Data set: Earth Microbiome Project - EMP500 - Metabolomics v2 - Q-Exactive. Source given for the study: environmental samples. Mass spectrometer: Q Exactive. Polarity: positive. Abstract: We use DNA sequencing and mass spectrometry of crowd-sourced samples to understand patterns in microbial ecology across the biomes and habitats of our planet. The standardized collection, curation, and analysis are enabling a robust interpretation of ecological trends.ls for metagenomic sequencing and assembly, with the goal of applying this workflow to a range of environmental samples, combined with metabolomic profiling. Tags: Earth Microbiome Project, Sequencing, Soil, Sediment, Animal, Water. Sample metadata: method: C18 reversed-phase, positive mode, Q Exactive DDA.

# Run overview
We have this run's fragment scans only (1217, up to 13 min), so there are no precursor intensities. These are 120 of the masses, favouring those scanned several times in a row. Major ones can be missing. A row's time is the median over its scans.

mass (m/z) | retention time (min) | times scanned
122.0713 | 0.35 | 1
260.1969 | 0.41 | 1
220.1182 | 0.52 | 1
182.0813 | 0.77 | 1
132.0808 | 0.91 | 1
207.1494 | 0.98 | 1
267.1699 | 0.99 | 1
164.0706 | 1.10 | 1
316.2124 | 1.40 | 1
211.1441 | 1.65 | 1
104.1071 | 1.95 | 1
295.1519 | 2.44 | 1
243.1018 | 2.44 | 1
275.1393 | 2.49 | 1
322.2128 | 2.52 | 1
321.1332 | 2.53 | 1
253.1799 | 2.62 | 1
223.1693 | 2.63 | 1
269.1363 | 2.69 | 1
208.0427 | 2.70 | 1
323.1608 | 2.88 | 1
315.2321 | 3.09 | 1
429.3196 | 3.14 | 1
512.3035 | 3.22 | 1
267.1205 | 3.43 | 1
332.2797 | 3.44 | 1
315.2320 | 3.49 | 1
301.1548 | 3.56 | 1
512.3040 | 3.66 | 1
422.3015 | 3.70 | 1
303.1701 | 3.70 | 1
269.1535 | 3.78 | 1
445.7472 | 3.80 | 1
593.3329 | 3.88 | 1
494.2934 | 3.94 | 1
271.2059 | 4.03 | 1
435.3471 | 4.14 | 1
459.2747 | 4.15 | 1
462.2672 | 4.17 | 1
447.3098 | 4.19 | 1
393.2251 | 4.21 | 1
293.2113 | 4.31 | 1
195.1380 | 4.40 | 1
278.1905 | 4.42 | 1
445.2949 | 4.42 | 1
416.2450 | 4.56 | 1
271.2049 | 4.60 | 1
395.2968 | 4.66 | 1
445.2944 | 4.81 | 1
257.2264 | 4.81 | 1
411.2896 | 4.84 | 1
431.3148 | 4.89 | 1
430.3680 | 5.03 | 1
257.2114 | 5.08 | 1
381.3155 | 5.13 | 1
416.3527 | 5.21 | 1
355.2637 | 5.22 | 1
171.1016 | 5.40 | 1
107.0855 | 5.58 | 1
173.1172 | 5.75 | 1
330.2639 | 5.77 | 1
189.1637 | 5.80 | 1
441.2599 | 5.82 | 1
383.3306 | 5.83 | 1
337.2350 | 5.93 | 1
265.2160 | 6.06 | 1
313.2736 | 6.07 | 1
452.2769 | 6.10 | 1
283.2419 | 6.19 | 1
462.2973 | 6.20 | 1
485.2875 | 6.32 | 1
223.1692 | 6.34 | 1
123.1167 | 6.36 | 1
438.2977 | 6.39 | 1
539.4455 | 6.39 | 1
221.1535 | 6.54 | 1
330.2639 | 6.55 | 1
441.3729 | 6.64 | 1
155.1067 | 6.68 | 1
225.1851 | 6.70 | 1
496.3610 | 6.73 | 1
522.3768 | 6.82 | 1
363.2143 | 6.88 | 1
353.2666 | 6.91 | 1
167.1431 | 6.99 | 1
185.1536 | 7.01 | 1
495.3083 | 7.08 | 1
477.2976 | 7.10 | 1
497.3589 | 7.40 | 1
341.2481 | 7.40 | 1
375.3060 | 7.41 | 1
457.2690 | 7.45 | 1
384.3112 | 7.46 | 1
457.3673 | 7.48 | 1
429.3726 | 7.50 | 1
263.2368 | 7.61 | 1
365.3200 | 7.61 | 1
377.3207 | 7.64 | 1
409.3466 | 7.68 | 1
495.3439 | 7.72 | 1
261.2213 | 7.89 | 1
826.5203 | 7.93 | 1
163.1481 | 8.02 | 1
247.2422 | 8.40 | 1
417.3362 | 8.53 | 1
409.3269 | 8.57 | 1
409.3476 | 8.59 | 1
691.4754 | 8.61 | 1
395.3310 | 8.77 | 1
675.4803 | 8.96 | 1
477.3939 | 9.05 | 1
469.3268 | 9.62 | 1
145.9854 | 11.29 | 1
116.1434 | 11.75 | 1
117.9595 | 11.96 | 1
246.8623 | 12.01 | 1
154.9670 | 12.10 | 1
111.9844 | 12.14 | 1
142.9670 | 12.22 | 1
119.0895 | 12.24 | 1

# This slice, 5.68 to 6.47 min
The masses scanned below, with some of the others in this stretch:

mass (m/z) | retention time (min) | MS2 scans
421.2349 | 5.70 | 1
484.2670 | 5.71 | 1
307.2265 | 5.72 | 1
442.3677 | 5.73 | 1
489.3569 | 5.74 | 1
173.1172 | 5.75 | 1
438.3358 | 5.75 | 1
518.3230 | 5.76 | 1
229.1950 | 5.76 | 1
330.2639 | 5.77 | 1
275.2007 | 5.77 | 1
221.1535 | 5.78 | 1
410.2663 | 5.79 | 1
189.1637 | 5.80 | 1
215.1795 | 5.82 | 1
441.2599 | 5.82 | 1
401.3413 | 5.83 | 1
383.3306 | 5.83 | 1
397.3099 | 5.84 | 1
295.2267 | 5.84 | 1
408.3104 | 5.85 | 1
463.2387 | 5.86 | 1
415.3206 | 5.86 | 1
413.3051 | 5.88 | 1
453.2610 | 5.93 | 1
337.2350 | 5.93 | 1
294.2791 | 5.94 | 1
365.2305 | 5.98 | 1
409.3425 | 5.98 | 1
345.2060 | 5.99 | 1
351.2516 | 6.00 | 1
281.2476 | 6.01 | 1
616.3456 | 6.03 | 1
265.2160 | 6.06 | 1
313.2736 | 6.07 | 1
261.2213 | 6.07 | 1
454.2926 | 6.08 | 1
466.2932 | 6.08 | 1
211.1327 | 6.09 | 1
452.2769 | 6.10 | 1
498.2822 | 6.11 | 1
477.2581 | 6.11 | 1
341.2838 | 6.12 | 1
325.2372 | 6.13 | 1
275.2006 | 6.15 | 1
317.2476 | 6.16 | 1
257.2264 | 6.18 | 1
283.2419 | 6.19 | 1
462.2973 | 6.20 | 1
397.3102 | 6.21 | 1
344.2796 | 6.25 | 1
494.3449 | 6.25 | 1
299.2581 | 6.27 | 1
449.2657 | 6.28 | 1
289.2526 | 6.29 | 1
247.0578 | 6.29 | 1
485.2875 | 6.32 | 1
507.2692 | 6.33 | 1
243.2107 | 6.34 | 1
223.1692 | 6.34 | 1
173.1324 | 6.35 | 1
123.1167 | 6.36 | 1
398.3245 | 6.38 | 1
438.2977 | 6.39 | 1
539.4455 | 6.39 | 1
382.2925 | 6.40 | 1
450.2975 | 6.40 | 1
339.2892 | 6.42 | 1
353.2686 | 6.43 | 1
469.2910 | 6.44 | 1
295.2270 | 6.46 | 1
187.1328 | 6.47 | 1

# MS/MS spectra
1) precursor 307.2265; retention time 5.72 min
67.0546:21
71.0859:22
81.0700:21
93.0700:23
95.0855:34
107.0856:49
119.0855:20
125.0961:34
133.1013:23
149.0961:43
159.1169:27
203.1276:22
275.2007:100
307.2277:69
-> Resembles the [M+H-2H2O]+ spectrum of FA 18:2;O3 (m/z 293.2111); the precursor differs by +CH2. Ion formula C19H31O3+. Treat the relationship as a lead only.
Peak assignments:
- 67.0546 = C5H7+
- 81.0700 = C6H9+
- 93.0700 = C7H9+
- 95.0855 = C7H11+
- 107.0856 = C8H11+
- 119.0855 = C9H11+
- 125.0961 = C8H13O+
- 149.0961 = C10H13O+
- 159.1169 = C12H15+
- 275.2007 = C18H27O2+
- 307.2277 = C19H31O3+ (precursor)

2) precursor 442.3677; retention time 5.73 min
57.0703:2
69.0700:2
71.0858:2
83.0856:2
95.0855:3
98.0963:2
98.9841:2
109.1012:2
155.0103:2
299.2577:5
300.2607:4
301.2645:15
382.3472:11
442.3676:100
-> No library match. Formula: undetermined. Mass differences fit C2H4O2 to 382.3472. Small ions: 109.1012 C8H13+, 98.0963 C6H12N+, 95.0855 C7H11+, 83.0856 C6H11+, 71.0858 C5H11+, 69.0700 C5H9+, 57.0703 C4H9+.

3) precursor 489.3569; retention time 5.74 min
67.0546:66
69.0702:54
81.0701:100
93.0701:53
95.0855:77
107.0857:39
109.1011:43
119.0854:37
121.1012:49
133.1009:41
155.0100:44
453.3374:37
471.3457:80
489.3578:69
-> Composition C30H49O5+; not identified further. Confidence 0.99.
Peak assignments:
- 67.0546 = C5H7+
- 69.0702 = C5H9+
- 81.0701 = C6H9+
- 93.0701 = C7H9+
- 95.0855 = C7H11+
- 107.0857 = C8H11+
- 109.1011 = C8H13+
- 119.0854 = C9H11+
- 453.3374 = C30H45O3+
- 471.3457 = C30H47O4+
- 489.3578 = C30H49O5+ (precursor)

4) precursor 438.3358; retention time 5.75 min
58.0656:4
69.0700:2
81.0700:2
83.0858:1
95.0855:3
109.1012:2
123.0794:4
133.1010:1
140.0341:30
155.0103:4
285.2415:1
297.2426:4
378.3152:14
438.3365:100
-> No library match. Formula: undetermined. Mass differences fit C2H4O2 to 378.3152. Small ions: 140.0341 C6H6NO3+, 109.1012 C8H13+, 95.0855 C7H11+, 81.0700 C6H9+, 69.0700 C5H9+, 58.0656 C3H8N+.

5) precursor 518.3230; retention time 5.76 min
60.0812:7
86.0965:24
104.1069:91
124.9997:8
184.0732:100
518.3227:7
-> Level 3: LPC 18:3 | C26H48NO7P | [M+H]+. The chain is known only by its carbons and double bonds.
Peak assignments:
- 60.0812 = C3H10N+
- 86.0965 = C5H12N+
- 104.1069 = C5H14NO+
- 124.9997 = C2H6O4P+
- 184.0732 = C5H15NO4P+
- 518.3227 = C26H49NO7P+ (precursor)

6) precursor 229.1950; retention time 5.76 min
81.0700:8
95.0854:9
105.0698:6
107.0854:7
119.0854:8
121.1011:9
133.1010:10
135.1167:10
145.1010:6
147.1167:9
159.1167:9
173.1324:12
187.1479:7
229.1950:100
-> Composition C17H25+; not identified further. Confidence 0.99.
Peak assignments:
- 81.0700 = C6H9+
- 95.0854 = C7H11+
- 105.0698 = C8H9+
- 107.0854 = C8H11+
- 119.0854 = C9H11+
- 145.1010 = C11H13+
- 147.1167 = C11H15+
- 159.1167 = C12H15+
- 173.1324 = C13H17+
- 187.1479 = C14H19+
- 229.1950 = C17H25+ (precursor)

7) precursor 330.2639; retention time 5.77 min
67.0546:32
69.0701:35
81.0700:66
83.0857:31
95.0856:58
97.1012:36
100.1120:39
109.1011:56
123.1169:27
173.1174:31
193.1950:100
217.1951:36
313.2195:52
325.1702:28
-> Composition C18H36NO4+; not identified further. Confidence 1.00.
Peak assignments:
- 67.0546 = C5H7+
- 69.0701 = C5H9+
- 81.0700 = C6H9+
- 83.0857 = C6H11+
- 95.0856 = C7H11+
- 97.1012 = C7H13+
- 109.1011 = C8H13+
- 123.1169 = C9H15+
- 173.1174 = C9H17O3+
- 193.1950 = C14H25+
- 217.1951 = C16H25+

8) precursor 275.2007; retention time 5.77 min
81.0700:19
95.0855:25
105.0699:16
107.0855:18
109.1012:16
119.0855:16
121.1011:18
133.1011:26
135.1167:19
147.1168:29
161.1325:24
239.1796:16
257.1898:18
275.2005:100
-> Composition C18H27O2+; not identified further. Confidence 1.00. Class: Fatty Acyls.
Peak assignments:
- 81.0700 = C6H9+
- 95.0855 = C7H11+
- 105.0699 = C8H9+
- 107.0855 = C8H11+
- 109.1012 = C8H13+
- 119.0855 = C9H11+
- 147.1168 = C11H15+
- 161.1325 = C12H17+
- 239.1796 = C18H23+
- 257.1898 = C18H25O+
- 275.2005 = C18H27O2+ (precursor)

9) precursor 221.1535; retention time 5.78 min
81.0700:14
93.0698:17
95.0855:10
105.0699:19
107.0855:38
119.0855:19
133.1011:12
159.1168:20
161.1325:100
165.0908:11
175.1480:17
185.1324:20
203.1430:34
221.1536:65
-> Composition C14H21O2+; not identified further. Confidence 1.00.
Peak assignments:
- 81.0700 = C6H9+
- 93.0698 = C7H9+
- 95.0855 = C7H11+
- 105.0699 = C8H9+
- 107.0855 = C8H11+
- 119.0855 = C9H11+
- 159.1168 = C12H15+
- 161.1325 = C12H17+
- 165.0908 = C10H13O2+
- 175.1480 = C13H19+
- 185.1324 = C14H17+
- 203.1430 = C14H19O+
- 221.1536 = C14H21O2+ (precursor)

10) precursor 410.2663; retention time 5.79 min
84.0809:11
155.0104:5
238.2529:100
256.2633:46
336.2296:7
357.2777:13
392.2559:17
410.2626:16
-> [M+H]+ of LPE O-14:1, C19H40NO6P. Confidence 0.93.
Peak assignments:
- 84.0809 = C5H10N+
- 155.0104 = C3H8O5P+
- 238.2529 = C16H32N+
- 256.2633 = C16H34NO+
- 336.2296 = C16H35NO4P+
- 392.2559 = C19H39NO5P+
- 410.2626 = C19H41NO6P+ (precursor)

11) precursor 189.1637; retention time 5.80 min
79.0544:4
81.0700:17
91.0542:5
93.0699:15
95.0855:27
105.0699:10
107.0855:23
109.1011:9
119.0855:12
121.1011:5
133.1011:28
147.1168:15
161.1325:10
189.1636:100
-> Composition C14H21+; not identified further. Confidence 1.00.
Peak assignments:
- 79.0544 = C6H7+
- 81.0700 = C6H9+
- 91.0542 = C7H7+
- 93.0699 = C7H9+
- 95.0855 = C7H11+
- 105.0699 = C8H9+
- 107.0855 = C8H11+
- 109.1011 = C8H13+
- 119.0855 = C9H11+
- 147.1168 = C11H15+
- 161.1325 = C12H17+
- 189.1636 = C14H21+ (precursor)

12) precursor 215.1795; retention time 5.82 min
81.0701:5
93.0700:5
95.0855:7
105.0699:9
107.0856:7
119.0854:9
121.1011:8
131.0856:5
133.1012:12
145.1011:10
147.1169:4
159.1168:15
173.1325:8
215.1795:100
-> Composition C16H23+; not identified further. Confidence 1.00.
Peak assignments:
- 81.0701 = C6H9+
- 93.0700 = C7H9+
- 95.0855 = C7H11+
- 105.0699 = C8H9+
- 107.0856 = C8H11+
- 119.0854 = C9H11+
- 131.0856 = C10H11+
- 145.1011 = C11H13+
- 147.1169 = C11H15+
- 159.1168 = C12H15+
- 173.1325 = C13H17+
- 215.1795 = C16H23+ (precursor)

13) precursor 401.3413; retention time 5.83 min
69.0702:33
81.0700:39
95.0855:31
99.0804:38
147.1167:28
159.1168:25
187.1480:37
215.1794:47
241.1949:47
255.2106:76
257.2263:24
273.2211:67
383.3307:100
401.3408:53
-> Composition C27H45O2+; not identified further. Confidence 1.00. Class: Steroids and steroid derivatives.
Peak assignments:
- 69.0702 = C5H9+
- 81.0700 = C6H9+
- 95.0855 = C7H11+
- 99.0804 = C6H11O+
- 147.1167 = C11H15+
- 159.1168 = C12H15+
- 187.1480 = C14H19+
- 215.1794 = C16H23+
- 241.1949 = C18H25+
- 255.2106 = C19H27+
- 257.2263 = C19H29+
- 273.2211 = C19H29O+
- 383.3307 = C27H43O+
- 401.3408 = C27H45O2+ (precursor)

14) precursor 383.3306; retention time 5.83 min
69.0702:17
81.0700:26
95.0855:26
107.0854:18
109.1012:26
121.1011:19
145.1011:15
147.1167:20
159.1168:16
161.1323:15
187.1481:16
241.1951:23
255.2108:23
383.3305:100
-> Composition C27H43O+; not identified further. Confidence 1.00.
Peak assignments:
- 69.0702 = C5H9+
- 81.0700 = C6H9+
- 95.0855 = C7H11+
- 107.0854 = C8H11+
- 109.1012 = C8H13+
- 145.1011 = C11H13+
- 147.1167 = C11H15+
- 159.1168 = C12H15+
- 161.1323 = C12H17+
- 187.1481 = C14H19+
- 241.1951 = C18H25+
- 255.2108 = C19H27+
- 383.3305 = C27H43O+ (precursor)

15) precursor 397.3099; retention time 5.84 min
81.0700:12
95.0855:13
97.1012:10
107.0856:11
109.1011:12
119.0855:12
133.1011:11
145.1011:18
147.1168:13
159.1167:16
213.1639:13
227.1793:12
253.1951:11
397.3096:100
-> Composition C27H41O2+; not identified further. Confidence 0.98.
Peak assignments:
- 81.0700 = C6H9+
- 95.0855 = C7H11+
- 97.1012 = C7H13+
- 107.0856 = C8H11+
- 109.1011 = C8H13+
- 119.0855 = C9H11+
- 145.1011 = C11H13+
- 147.1168 = C11H15+
- 159.1167 = C12H15+
- 213.1639 = C16H21+
- 227.1793 = C17H23+
- 253.1951 = C19H25+
- 397.3096 = C27H41O2+ (precursor)

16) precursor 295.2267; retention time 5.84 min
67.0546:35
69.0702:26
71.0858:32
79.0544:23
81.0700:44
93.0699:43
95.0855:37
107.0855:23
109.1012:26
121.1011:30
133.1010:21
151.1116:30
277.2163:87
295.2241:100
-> FA 18:3;O, C18H30O3, [M+H]+ (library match). The places of the oxygens and of any double bond are not determined. Class: fatty acid.
Peak assignments:
- 67.0546 = C5H7+
- 69.0702 = C5H9+
- 71.0858 = C5H11+
- 79.0544 = C6H7+
- 81.0700 = C6H9+
- 93.0699 = C7H9+
- 95.0855 = C7H11+
- 107.0855 = C8H11+
- 109.1012 = C8H13+
- 151.1116 = C10H15O+
- 277.2163 = C18H29O2+
- 295.2241 = C18H31O3+ (precursor)

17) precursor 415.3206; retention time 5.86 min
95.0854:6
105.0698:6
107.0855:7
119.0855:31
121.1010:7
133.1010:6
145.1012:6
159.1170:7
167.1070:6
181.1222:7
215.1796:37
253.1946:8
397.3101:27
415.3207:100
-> Composition C27H43O3+; not identified further. Confidence 1.00.
Peak assignments:
- 95.0854 = C7H11+
- 105.0698 = C8H9+
- 107.0855 = C8H11+
- 119.0855 = C9H11+
- 145.1012 = C11H13+
- 159.1170 = C12H15+
- 167.1070 = C10H15O2+
- 181.1222 = C11H17O2+
- 215.1796 = C16H23+
- 253.1946 = C19H25+
- 397.3101 = C27H41O2+
- 415.3207 = C27H43O3+ (precursor)
Structure candidates for C27H42O3 [M+H]+, most likely first:
- CC1COC23OC4CC5C6CCC7CC(O)CCC7(C)C6CCC5(C)C4C2(C)C3C1 5%
- C=C1C2C(CC3C4CCC5CC(O)CCC5(C)C4CCC32C)OC12CCC(C)CO2 5%
- Pseudodiosgenin, CC1=C(CCC(C)CO)OC2CC3C4CC=C5CC(O)CCC5(C)C4CCC3(C)C12 4%
- other 86%

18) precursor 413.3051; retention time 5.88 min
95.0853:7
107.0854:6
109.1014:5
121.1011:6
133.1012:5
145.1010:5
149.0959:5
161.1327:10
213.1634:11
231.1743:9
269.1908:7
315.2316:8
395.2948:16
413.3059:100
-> Composition C27H41O3+; not identified further. Confidence 0.99.
Peak assignments:
- 95.0853 = C7H11+
- 107.0854 = C8H11+
- 109.1014 = C8H13+
- 145.1010 = C11H13+
- 149.0959 = C10H13O+
- 161.1327 = C12H17+
- 213.1634 = C16H21+
- 231.1743 = C16H23O+
- 269.1908 = C19H25O+
- 315.2316 = C21H31O2+
- 395.2948 = C27H39O2+
- 413.3059 = C27H41O3+ (precursor)

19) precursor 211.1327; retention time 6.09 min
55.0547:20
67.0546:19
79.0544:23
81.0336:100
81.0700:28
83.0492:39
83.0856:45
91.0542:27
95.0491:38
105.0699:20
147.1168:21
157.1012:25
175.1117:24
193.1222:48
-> Composition C12H19O3+; not identified further. Confidence 1.00.
Peak assignments:
- 55.0547 = C4H7+
- 67.0546 = C5H7+
- 79.0544 = C6H7+
- 81.0336 = C5H5O+
- 81.0700 = C6H9+
- 83.0492 = C5H7O+
- 83.0856 = C6H11+
- 91.0542 = C7H7+
- 95.0491 = C6H7O+
- 105.0699 = C8H9+
- 147.1168 = C11H15+
- 157.1012 = C12H13+
- 175.1117 = C12H15O+
- 193.1222 = C12H17O2+

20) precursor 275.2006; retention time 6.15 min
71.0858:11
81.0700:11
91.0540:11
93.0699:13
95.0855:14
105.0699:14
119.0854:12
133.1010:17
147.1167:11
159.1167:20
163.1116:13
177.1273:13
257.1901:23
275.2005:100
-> Composition C18H27O2+; not identified further. Confidence 1.00. Class: Fatty Acyls. Possibly formed in the source.
Peak assignments:
- 71.0858 = C5H11+
- 81.0700 = C6H9+
- 91.0540 = C7H7+
- 93.0699 = C7H9+
- 95.0855 = C7H11+
- 105.0699 = C8H9+
- 119.0854 = C9H11+
- 147.1167 = C11H15+
- 159.1167 = C12H15+
- 163.1116 = C11H15O+
- 177.1273 = C12H17O+
- 257.1901 = C18H25O+
- 275.2005 = C18H27O2+ (precursor)

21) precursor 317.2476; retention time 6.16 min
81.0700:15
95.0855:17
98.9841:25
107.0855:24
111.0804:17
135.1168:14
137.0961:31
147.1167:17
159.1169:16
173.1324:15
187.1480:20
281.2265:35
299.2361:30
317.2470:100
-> Ion C21H33O2+, likely [M+H]+ of C21H32O2; structure open. Confidence 0.82. Class: Steroids and steroid derivatives.
Peak assignments:
- 81.0700 = C6H9+
- 95.0855 = C7H11+
- 107.0855 = C8H11+
- 111.0804 = C7H11O+
- 137.0961 = C9H13O+
- 147.1167 = C11H15+
- 159.1169 = C12H15+
- 173.1324 = C13H17+
- 187.1480 = C14H19+
- 281.2265 = C21H29+
- 299.2361 = C21H31O+
- 317.2470 = C21H33O2+ (precursor)
Structure candidates for C21H32O2 [M+H]+, most likely first:
- 5beta-pregnan-3,20-dione, CC(=O)C1CCC2C3CCC4CC(=O)CCC4(C)C3CCC12C 23%
- CC1=C2CC(O)CCC2(C)C2CCC3(C)C(=O)C(C)CC3C2C1 11%
- CC1=C2CCC3C(CCC4(C)C3CCC4(C)O)C2(C)CCC1=O 5%
- Aglawone, CC=C1C(=O)CC2C3CCC4CC(O)CCC4(C)C3CCC12C 4%
- CC(=O)C1(C)CCC2C3CCC4CC(O)CCC45C(CC21C)C35 4%
- other 53%

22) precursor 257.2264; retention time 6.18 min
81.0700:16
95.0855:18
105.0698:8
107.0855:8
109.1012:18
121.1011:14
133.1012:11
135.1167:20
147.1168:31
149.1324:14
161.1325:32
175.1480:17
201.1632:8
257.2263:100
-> Composition C19H29+; not identified further. Confidence 1.00. Class: Steroids and steroid derivatives.
Peak assignments:
- 81.0700 = C6H9+
- 95.0855 = C7H11+
- 105.0698 = C8H9+
- 107.0855 = C8H11+
- 109.1012 = C8H13+
- 147.1168 = C11H15+
- 149.1324 = C11H17+
- 161.1325 = C12H17+
- 175.1480 = C13H19+
- 201.1632 = C15H21+
- 257.2263 = C19H29+ (precursor)

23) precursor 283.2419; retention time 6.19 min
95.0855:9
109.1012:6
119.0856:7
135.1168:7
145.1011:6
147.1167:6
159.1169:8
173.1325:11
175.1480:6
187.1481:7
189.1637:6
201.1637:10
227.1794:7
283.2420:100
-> Composition C21H31+; not identified further. Confidence 0.95.
Peak assignments:
- 95.0855 = C7H11+
- 109.1012 = C8H13+
- 119.0856 = C9H11+
- 145.1011 = C11H13+
- 147.1167 = C11H15+
- 159.1169 = C12H15+
- 173.1325 = C13H17+
- 175.1480 = C13H19+
- 187.1481 = C14H19+
- 189.1637 = C14H21+
- 201.1637 = C15H21+
- 227.1794 = C17H23+
- 283.2420 = C21H31+ (precursor)
Structure candidates for C21H34O2 [M+H-2H2O]+, most likely first:
- C=CC1CCC2C3C(O)CC4CC(O)CCC4(C)C3CCC12C 16%
- C=CC1CCC2C3CCC4CC(O)CCC4(C)C3CC(O)C12C 9%
- other 75%

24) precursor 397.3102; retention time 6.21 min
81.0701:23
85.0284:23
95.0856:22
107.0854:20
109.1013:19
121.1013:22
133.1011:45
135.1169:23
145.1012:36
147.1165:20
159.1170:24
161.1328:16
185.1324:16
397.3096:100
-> Composition C27H41O2+; not identified further. Confidence 1.00. Class: Steroids and steroid derivatives.
Peak assignments:
- 81.0701 = C6H9+
- 85.0284 = C4H5O2+
- 95.0856 = C7H11+
- 107.0854 = C8H11+
- 109.1013 = C8H13+
- 145.1012 = C11H13+
- 147.1165 = C11H15+
- 159.1170 = C12H15+
- 161.1328 = C12H17+
- 185.1324 = C14H17+
- 397.3096 = C27H41O2+ (precursor)

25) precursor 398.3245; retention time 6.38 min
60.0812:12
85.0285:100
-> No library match. Formula: undetermined. Small ions: 85.0285 C4H5O2+, 60.0812 C3H10N+. Often a marker: 85.0285 (the acylcarnitine marker); isomers are possible.

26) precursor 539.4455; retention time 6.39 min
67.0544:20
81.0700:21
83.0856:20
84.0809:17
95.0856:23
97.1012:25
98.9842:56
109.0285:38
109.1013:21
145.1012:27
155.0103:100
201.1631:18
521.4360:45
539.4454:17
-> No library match. Formula: undetermined. Mass differences fit H2O to 521.4360. Small ions: 145.1012 C11H13+, 109.1013 C8H13+, 109.0285 C6H5O2+, 97.1012 C7H13+, 95.0856 C7H11+, 84.0809 C5H10N+, 83.0856 C6H11+, 81.0700 C6H9+, 67.0544 C5H7+. Often a marker: 84.0809 (lysine or pipecolate immonium); isomers are possible.

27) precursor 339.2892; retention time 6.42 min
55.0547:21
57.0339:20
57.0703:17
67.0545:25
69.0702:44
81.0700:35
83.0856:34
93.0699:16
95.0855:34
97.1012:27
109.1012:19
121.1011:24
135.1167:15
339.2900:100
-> Composition C21H39O3+; not identified further. Confidence 1.00. Class: Glycerolipids.
Peak assignments:
- 55.0547 = C4H7+
- 57.0339 = C3H5O+
- 57.0703 = C4H9+
- 67.0545 = C5H7+
- 69.0702 = C5H9+
- 81.0700 = C6H9+
- 83.0856 = C6H11+
- 93.0699 = C7H9+
- 95.0855 = C7H11+
- 97.1012 = C7H13+
- 109.1012 = C8H13+
- 339.2900 = C21H39O3+ (precursor)

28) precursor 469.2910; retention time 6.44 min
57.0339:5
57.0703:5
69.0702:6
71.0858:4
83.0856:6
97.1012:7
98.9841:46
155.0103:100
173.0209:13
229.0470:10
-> [M+H]+ of LPG O-16:1, C22H45O8P. Confidence 0.93.
Peak assignments:
- 57.0339 = C3H5O+
- 57.0703 = C4H9+
- 69.0702 = C5H9+
- 71.0858 = C5H11+
- 83.0856 = C6H11+
- 97.1012 = C7H13+
- 98.9841 = H4O4P+
- 155.0103 = C3H8O5P+
- 173.0209 = C3H10O6P+
- 229.0470 = C6H14O7P+

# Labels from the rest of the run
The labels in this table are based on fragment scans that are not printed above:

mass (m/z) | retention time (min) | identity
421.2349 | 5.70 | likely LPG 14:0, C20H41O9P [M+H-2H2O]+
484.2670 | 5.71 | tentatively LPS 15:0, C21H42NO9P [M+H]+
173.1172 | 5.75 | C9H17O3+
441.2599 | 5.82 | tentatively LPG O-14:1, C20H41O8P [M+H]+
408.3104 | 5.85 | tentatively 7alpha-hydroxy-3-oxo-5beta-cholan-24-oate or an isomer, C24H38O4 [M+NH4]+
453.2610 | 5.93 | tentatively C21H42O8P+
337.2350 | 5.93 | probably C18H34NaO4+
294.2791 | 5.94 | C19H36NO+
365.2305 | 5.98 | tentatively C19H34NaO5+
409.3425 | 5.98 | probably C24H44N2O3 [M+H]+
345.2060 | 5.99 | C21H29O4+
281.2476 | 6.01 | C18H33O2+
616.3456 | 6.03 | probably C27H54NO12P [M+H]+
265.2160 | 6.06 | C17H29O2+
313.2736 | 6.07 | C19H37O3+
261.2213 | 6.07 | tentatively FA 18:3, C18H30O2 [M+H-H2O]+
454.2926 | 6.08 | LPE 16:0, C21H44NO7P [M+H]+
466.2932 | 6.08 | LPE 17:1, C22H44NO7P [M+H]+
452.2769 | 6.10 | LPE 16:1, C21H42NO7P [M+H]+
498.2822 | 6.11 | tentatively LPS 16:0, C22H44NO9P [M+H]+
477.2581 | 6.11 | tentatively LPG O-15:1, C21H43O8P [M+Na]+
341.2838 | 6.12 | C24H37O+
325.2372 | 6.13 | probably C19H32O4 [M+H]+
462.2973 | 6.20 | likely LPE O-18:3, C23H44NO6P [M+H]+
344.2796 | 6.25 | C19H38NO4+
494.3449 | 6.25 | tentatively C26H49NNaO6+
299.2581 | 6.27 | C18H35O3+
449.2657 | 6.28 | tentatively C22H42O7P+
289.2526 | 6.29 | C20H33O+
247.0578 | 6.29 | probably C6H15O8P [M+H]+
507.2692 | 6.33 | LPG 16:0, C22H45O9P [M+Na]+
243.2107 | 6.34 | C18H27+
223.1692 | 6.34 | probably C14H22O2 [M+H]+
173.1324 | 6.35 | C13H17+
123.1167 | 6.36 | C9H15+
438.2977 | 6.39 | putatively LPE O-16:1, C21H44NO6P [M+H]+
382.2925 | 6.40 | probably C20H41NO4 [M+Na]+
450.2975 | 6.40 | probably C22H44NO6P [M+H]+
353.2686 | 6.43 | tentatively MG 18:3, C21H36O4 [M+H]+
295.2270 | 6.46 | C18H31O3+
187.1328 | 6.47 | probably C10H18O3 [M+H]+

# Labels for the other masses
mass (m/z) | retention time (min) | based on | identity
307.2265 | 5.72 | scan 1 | C19H31O3+
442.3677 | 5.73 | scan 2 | unknown
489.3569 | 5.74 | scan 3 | C30H49O5+
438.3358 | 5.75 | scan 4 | unknown
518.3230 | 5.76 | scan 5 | LPC 18:3, C26H48NO7P [M+H]+
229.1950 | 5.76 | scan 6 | C17H25+
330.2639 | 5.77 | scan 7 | C18H36NO4+
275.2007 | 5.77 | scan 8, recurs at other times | C18H27O2+ (perhaps background, or a peak's tail)
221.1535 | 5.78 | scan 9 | C14H21O2+
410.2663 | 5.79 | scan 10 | LPE O-14:1, C19H40NO6P [M+H]+
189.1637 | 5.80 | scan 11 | C14H21+
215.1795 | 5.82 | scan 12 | C16H23+
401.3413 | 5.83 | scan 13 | C27H45O2+
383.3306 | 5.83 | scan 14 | C27H43O+
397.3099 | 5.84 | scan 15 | C27H41O2+
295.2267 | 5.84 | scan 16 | putatively FA 18:3;O, C18H30O3 [M+H]+
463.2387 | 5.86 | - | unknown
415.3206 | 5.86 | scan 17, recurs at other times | C27H43O3+ (perhaps background, or a peak's tail)
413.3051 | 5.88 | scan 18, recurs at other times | C27H41O3+ (perhaps background, or a peak's tail)
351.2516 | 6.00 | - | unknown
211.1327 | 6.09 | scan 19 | C12H19O3+
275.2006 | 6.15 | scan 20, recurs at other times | C18H27O2+ (perhaps background, or a peak's tail)
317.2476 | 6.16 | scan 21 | probably C21H32O2 [M+H]+
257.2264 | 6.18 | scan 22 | C19H29+
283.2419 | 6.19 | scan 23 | C21H31+
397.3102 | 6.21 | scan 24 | C27H41O2+
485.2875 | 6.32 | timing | probably [M+H]+ of the molecule that gives 507.2692 (LPG 16:0)
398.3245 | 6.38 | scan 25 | unknown
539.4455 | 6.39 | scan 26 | unknown
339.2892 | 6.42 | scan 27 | C21H39O3+
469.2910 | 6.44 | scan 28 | LPG O-16:1, C22H45O8P [M+H]+

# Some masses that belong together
- At 6.33 min, 2 masses probably come from one molecule, LPG 16:0 (C22H45O9P): 507.2692 [M+Na]+ and 485.2875 [M+H]+.